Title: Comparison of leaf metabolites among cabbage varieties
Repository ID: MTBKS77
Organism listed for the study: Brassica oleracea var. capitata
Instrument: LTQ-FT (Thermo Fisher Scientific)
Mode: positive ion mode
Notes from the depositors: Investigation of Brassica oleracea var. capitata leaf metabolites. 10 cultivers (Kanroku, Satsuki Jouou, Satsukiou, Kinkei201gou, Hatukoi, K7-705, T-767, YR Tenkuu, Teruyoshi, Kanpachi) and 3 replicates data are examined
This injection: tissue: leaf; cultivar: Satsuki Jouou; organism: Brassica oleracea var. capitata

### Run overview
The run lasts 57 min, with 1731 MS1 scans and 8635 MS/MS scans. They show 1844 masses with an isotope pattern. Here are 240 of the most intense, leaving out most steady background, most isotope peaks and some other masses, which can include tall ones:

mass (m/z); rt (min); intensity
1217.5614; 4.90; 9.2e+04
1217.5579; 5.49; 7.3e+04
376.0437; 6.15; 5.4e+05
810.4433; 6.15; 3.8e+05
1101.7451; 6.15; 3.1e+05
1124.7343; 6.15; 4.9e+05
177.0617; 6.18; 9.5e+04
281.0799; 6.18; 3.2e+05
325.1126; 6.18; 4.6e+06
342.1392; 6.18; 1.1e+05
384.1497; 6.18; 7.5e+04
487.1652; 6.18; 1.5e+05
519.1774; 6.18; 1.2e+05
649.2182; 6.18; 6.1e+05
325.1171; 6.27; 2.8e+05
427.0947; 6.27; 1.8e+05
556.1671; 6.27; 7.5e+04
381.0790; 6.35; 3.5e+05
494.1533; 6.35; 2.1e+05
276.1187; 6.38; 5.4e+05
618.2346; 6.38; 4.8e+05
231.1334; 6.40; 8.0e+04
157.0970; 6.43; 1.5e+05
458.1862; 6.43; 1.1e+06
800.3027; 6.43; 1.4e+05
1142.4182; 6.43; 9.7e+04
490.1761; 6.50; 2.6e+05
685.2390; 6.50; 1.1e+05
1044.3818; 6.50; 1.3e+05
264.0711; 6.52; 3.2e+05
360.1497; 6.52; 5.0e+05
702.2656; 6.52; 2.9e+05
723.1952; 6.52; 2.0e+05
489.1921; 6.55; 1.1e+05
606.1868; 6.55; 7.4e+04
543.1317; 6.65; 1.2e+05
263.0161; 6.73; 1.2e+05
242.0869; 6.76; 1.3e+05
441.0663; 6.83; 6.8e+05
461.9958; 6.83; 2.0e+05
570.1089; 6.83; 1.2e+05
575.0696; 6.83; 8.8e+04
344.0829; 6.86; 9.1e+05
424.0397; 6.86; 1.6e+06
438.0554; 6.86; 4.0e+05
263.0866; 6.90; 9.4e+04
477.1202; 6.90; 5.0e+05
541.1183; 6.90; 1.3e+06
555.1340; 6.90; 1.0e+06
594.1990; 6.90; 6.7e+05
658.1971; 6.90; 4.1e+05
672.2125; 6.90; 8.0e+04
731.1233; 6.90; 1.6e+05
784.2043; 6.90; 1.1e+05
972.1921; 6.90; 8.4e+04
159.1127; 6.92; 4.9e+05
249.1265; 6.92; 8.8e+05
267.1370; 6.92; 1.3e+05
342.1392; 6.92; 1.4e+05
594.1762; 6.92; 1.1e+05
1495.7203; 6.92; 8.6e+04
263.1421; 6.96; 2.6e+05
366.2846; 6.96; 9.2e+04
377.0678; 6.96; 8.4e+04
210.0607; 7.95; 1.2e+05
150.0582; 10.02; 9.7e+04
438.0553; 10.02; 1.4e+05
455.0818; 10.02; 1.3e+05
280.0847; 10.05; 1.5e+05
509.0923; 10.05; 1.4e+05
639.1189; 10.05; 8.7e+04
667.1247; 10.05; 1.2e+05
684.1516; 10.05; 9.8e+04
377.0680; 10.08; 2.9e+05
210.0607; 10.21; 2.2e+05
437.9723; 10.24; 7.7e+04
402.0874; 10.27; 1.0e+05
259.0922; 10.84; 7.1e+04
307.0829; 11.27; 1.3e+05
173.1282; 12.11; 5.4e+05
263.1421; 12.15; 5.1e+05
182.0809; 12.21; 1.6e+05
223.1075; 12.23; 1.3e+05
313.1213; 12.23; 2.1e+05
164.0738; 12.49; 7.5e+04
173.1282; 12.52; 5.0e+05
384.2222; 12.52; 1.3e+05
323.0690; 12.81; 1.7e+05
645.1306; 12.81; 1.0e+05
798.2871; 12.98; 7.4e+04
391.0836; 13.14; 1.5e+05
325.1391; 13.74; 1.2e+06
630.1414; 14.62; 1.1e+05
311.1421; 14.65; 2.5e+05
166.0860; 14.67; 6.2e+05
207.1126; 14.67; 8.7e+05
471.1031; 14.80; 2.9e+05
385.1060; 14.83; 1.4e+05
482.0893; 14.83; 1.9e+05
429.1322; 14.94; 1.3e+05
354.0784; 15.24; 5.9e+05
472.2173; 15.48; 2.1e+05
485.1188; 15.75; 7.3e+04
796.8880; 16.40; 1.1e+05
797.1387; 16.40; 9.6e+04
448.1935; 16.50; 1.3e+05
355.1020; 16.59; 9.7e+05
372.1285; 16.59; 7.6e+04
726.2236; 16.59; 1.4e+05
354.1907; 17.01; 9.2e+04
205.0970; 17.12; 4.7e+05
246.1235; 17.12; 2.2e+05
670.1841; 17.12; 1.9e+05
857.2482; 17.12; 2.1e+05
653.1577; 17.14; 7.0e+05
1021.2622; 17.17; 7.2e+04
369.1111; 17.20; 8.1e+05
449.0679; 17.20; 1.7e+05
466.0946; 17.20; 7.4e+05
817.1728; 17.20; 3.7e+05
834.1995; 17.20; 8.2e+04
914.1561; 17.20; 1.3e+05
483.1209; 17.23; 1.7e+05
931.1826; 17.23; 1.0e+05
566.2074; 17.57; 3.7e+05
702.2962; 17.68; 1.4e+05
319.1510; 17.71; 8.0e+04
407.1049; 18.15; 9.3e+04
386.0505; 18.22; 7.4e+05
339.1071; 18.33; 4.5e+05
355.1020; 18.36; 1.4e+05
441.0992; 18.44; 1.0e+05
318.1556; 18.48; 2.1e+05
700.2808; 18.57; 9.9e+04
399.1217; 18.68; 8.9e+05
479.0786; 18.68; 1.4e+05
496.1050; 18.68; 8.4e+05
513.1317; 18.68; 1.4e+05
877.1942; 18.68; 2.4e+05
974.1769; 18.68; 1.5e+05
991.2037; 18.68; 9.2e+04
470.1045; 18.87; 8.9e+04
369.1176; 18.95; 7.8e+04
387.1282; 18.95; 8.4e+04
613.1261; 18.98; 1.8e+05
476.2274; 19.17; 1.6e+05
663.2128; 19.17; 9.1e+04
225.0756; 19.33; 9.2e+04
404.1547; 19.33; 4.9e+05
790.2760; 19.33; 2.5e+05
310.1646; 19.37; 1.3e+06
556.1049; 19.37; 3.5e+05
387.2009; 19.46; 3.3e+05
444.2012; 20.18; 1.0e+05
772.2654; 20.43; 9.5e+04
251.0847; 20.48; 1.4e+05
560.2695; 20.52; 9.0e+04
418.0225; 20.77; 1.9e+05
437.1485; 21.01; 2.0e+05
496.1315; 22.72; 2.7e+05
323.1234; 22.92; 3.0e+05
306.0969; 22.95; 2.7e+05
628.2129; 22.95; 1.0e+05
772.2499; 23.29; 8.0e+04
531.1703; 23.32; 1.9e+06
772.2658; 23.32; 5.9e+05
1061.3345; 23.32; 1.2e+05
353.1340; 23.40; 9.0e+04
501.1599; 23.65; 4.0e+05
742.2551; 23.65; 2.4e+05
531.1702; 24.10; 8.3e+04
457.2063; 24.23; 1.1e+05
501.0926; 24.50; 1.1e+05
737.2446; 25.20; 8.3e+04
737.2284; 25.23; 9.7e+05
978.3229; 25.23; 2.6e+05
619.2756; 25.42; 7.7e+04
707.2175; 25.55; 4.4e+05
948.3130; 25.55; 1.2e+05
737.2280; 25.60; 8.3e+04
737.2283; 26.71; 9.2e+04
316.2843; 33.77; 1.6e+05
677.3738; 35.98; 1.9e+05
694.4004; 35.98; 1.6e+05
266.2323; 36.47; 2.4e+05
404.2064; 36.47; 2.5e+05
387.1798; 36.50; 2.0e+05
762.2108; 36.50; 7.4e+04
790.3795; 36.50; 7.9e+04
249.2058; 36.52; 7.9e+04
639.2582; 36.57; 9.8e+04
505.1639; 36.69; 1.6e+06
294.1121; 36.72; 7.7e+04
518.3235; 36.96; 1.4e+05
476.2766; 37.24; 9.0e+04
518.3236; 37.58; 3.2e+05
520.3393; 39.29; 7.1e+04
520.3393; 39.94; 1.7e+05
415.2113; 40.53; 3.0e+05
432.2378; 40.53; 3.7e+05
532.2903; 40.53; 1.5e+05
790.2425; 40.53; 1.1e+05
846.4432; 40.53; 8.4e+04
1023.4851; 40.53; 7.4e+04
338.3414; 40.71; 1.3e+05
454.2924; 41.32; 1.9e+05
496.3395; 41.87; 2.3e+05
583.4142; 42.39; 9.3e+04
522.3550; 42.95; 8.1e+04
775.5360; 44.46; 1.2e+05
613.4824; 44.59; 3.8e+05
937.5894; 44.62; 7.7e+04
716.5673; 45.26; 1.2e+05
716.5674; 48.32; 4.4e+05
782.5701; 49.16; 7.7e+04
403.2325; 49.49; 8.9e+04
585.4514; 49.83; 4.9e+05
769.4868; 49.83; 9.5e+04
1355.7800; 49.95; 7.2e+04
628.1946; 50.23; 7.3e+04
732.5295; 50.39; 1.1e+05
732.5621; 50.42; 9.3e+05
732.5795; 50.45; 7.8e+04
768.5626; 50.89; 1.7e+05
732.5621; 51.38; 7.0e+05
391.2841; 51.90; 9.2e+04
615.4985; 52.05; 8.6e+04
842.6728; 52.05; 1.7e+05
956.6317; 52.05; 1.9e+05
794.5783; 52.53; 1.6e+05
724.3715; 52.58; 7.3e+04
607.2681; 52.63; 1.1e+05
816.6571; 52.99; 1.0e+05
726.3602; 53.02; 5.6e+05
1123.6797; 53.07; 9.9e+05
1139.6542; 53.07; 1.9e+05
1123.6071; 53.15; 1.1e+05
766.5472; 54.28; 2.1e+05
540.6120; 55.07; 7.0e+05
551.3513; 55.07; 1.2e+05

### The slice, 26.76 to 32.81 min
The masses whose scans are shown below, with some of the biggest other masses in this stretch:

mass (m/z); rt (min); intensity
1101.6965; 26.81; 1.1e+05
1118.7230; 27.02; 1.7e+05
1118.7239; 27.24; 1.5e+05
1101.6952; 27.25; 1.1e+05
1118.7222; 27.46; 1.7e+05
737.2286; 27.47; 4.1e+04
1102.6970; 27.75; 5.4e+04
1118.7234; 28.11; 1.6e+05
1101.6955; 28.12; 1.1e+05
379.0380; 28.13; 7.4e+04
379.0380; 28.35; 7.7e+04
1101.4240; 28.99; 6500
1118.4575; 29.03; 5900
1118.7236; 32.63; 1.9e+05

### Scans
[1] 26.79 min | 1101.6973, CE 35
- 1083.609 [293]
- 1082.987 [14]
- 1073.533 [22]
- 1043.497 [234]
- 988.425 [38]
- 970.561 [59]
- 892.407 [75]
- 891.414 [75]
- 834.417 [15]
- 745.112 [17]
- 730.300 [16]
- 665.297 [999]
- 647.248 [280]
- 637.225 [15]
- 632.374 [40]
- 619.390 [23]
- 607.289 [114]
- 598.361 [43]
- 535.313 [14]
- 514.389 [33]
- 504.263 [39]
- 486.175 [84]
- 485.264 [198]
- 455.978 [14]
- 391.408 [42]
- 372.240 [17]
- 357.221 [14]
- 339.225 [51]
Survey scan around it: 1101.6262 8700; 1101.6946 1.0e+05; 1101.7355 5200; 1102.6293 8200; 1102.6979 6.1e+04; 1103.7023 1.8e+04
[M+H]+ of C60H92N8O11; a weak lead is Aureobasidin A, CCC(C)C1NC(=O)C2CCCN2C(=O)C(Cc2ccccc2)N(C)C(=O)C(Cc2ccccc2)NC(=O)C(C(C)C)N(C)C(=O)C(C(C)CC)OC(=O)C(C(C)(C)O)N(C)C(=O)C(CC(C)C)NC(=O)C(C(C)C)N(C)C1=O or something close to it. Confidence 0.56.
Annotated peaks: 391.408 C26H51N2+

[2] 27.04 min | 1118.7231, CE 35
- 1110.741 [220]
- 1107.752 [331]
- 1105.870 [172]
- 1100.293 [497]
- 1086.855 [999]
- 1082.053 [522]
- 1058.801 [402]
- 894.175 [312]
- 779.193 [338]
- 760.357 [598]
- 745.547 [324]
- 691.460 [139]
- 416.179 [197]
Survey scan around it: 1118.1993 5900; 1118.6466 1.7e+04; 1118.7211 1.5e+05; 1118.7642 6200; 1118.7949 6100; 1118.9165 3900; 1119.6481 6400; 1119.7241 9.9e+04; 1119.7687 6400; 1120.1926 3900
Tentative composition C60H96N9O11+. This ion alone may not settle the call. Much of the strong signal is not assigned to this ion.

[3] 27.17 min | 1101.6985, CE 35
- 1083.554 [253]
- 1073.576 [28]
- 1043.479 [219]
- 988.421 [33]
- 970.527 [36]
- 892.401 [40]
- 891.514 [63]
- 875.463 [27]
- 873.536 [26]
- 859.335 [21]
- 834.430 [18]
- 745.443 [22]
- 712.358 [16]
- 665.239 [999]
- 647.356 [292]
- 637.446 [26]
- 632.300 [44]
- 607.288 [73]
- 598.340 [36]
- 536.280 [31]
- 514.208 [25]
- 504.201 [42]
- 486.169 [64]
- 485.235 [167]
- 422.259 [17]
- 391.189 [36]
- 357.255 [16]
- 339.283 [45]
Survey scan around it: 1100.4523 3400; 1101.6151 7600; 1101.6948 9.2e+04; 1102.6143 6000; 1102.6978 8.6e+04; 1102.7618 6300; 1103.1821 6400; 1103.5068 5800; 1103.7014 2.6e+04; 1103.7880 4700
[M+H]+ of C60H92N8O11; a weak lead is Aureobasidin A, CCC(C)C1NC(=O)C2CCCN2C(=O)C(Cc2ccccc2)N(C)C(=O)C(Cc2ccccc2)NC(=O)C(C(C)C)N(C)C(=O)C(C(C)CC)OC(=O)C(C(C)(C)O)N(C)C(=O)C(CC(C)C)NC(=O)C(C(C)C)N(C)C1=O or something close to it. This scan alone may not settle the call. Confidence 0.52.
Annotated peaks: 665.239 C33H37N4O11+

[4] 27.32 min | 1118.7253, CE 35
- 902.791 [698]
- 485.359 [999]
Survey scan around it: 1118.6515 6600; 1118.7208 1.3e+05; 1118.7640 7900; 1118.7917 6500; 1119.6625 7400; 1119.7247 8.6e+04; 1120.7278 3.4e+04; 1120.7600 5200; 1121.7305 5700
Tentative composition C60H96N9O11+. This ion alone may not settle the call. Confidence 0.83.

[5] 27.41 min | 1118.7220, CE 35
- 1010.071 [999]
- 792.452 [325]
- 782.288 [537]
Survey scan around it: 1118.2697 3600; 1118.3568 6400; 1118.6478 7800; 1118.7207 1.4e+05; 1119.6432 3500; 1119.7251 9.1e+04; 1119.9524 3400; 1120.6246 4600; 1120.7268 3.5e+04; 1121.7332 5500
Tentative composition C60H96N9O11+. This ion alone may not settle the call. Much of the strong signal is not assigned to this ion.

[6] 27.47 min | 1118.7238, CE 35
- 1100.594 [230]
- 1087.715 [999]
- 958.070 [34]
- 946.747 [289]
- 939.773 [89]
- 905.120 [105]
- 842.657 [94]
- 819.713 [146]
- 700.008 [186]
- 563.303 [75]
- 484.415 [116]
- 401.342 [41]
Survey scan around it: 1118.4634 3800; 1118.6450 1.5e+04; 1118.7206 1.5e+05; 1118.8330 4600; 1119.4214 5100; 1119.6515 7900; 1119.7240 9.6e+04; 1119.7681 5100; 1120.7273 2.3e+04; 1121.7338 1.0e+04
Tentative composition C60H96N9O11+. This ion alone may not settle the call.

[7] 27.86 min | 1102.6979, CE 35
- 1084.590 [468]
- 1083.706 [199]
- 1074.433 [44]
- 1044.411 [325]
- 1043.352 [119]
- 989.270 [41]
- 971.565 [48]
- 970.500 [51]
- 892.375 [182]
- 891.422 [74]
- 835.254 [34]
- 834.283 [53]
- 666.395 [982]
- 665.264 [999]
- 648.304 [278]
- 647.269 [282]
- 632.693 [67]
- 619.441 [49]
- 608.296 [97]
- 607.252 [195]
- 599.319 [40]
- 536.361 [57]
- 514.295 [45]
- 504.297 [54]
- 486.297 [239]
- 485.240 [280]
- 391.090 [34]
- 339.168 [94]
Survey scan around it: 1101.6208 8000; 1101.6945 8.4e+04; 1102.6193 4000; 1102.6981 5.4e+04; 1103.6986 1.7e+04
[M+H]+ of C60H92N8O11; a weak lead is Aureobasidin A, CCC(C)C1NC(=O)C2CCCN2C(=O)C(Cc2ccccc2)N(C)C(=O)C(Cc2ccccc2)NC(=O)C(C(C)C)N(C)C(=O)C(C(C)CC)OC(=O)C(C(C)(C)O)N(C)C(=O)C(CC(C)C)NC(=O)C(C(C)C)N(C)C1=O or something close to it. Confidence 0.52. Class: Peptidomimetics. What was isolated is the M+1 isotope of that ion.

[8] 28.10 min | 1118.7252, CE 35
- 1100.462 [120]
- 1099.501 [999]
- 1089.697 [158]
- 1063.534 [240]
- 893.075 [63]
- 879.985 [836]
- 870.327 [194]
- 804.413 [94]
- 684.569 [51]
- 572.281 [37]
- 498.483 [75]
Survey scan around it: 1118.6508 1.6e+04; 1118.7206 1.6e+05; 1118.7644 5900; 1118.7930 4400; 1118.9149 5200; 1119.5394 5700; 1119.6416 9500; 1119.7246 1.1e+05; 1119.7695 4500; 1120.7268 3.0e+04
Tentative composition C60H96N9O11+. This ion alone may not settle the call. Much of the strong signal is not assigned to this ion.

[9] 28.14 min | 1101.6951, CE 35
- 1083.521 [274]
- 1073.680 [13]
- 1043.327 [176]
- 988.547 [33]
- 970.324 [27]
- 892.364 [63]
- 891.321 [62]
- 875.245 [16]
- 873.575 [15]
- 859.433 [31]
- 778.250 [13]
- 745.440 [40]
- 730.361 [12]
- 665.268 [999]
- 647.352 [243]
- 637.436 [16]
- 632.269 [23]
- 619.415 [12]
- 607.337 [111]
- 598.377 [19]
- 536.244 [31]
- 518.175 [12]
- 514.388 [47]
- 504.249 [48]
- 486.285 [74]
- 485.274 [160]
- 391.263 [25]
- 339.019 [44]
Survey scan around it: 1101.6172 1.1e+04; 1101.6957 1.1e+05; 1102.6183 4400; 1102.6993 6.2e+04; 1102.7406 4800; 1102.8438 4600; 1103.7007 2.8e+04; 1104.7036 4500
[M+H]+ of C60H92N8O11; a weak lead is Aureobasidin A, CCC(C)C1NC(=O)C2CCCN2C(=O)C(Cc2ccccc2)N(C)C(=O)C(Cc2ccccc2)NC(=O)C(C(C)C)N(C)C(=O)C(C(C)CC)OC(=O)C(C(C)(C)O)N(C)C(=O)C(CC(C)C)NC(=O)C(C(C)C)N(C)C1=O or something close to it. Confidence 0.52.

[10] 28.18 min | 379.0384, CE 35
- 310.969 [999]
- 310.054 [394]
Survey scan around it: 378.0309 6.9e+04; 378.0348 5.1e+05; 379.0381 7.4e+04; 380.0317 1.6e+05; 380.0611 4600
Likely inorganic or metal-containing ion. This scan alone may not settle the call. Confidence 0.78.

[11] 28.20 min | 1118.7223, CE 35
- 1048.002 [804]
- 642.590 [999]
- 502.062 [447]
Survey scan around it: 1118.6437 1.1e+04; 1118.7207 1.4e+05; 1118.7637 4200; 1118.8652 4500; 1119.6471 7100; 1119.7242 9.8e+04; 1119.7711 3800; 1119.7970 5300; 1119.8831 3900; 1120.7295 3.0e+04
Tentative composition C60H96N9O11+. This ion alone may not settle the call. Confidence 0.77.

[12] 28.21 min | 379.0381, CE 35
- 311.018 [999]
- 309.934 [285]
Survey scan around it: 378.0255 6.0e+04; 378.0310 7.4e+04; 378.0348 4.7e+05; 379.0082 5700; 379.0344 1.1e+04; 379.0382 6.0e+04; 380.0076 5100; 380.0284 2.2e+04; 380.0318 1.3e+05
Likely inorganic or metal-containing ion. This scan alone may not settle the call. Confidence 0.78.

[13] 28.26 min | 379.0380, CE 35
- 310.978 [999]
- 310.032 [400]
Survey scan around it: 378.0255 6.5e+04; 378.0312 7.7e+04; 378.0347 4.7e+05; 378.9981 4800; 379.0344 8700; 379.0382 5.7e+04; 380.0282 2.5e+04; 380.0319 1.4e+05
Likely inorganic or metal-containing ion. This scan alone may not settle the call. Confidence 0.78.

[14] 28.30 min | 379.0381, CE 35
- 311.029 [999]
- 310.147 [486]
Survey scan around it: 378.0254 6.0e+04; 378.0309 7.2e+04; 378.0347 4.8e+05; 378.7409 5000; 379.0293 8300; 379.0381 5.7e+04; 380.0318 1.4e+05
Likely inorganic or metal-containing ion. This scan alone may not settle the call. Confidence 0.78.

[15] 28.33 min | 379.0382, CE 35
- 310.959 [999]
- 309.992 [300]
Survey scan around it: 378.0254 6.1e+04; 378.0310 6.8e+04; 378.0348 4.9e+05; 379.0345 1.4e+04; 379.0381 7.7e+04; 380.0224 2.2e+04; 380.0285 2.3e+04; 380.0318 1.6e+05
Likely inorganic or metal-containing ion. This scan alone may not settle the call. Confidence 0.78.

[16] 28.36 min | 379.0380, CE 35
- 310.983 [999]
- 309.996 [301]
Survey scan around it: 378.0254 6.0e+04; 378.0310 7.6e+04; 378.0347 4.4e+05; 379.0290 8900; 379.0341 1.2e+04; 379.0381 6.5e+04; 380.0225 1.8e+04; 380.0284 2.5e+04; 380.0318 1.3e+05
Likely inorganic or metal-containing ion. This scan alone may not settle the call. Confidence 0.78.

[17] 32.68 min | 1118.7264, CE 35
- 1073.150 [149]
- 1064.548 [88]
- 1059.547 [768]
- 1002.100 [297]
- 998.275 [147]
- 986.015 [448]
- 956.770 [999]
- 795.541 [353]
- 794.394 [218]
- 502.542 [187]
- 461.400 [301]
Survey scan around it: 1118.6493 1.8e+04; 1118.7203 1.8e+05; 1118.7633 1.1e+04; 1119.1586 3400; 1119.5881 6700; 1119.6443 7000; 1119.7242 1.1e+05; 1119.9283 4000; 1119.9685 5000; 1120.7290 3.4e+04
Tentative composition C60H96N9O11+. This ion alone may not settle the call. Much of the strong signal is not assigned to this ion.

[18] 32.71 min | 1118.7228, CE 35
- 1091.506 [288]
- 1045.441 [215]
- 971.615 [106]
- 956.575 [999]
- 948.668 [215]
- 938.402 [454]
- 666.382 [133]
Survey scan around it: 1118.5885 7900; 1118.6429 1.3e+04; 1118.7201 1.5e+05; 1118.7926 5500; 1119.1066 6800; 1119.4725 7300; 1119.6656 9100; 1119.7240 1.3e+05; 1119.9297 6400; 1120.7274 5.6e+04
[M+NH4]+ of C60H92N8O11; a weak lead is Aureobasidin A, CCC(C)C1NC(=O)C2CCCN2C(=O)C(Cc2ccccc2)N(C)C(=O)C(Cc2ccccc2)NC(=O)C(C(C)C)N(C)C(=O)C(C(C)CC)OC(=O)C(C(C)(C)O)N(C)C(=O)C(CC(C)C)NC(=O)C(C(C)C)N(C)C1=O or something close to it. This ion alone may not settle the call. Confidence 0.51.

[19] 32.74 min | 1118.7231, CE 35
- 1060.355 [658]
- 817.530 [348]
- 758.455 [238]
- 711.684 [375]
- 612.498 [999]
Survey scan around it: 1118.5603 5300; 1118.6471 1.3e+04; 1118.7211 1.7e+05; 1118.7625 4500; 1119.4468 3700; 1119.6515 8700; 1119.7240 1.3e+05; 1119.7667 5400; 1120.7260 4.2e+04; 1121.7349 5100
Tentative composition C60H96N9O11+. This ion alone may not settle the call. Much of the strong signal is not assigned to this ion.

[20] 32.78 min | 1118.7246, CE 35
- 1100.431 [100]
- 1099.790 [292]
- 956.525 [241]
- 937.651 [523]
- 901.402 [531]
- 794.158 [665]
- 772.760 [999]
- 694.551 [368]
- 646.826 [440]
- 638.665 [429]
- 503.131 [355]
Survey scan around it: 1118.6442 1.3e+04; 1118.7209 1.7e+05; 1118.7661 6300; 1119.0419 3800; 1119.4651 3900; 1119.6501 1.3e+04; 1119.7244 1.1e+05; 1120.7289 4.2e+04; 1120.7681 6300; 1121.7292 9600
Tentative composition C60H96N9O11+. This ion alone may not settle the call.

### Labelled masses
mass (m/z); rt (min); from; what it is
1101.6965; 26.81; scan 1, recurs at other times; tentatively Aureobasidin A or an isomer, C60H92N8O11 [M+H]+ (perhaps background, or a peak's tail)
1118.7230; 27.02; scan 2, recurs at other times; tentatively C60H96N9O11+ (the spectrum may be mixed) (perhaps background, or a peak's tail)
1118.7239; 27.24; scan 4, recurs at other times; tentatively C60H96N9O11+ (perhaps background, or a peak's tail)
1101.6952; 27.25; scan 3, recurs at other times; tentatively Aureobasidin A or an isomer, C60H92N8O11 [M+H]+ (perhaps background, or a peak's tail)
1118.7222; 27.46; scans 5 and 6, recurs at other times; tentatively C60H96N9O11+ (the spectrum may be mixed) (perhaps background, or a peak's tail)
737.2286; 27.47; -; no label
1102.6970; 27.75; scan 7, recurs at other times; perhaps an isotope peak of C60H93N8O11+ (perhaps background, or a peak's tail)
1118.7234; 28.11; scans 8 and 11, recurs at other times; tentatively C60H96N9O11+ (the spectrum may be mixed) (perhaps background, or a peak's tail)
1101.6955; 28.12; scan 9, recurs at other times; tentatively Aureobasidin A or an isomer, C60H92N8O11 [M+H]+ (perhaps background, or a peak's tail)
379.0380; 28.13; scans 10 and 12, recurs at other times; probably an inorganic or metal-containing ion (perhaps background, or a peak's tail)
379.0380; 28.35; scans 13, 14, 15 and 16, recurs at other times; probably an inorganic or metal-containing ion (perhaps background, or a peak's tail)
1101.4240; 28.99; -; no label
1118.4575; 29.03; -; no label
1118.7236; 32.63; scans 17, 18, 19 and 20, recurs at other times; tentatively Aureobasidin A or an isomer, C60H92N8O11 [M+NH4]+ (perhaps background, or a peak's tail)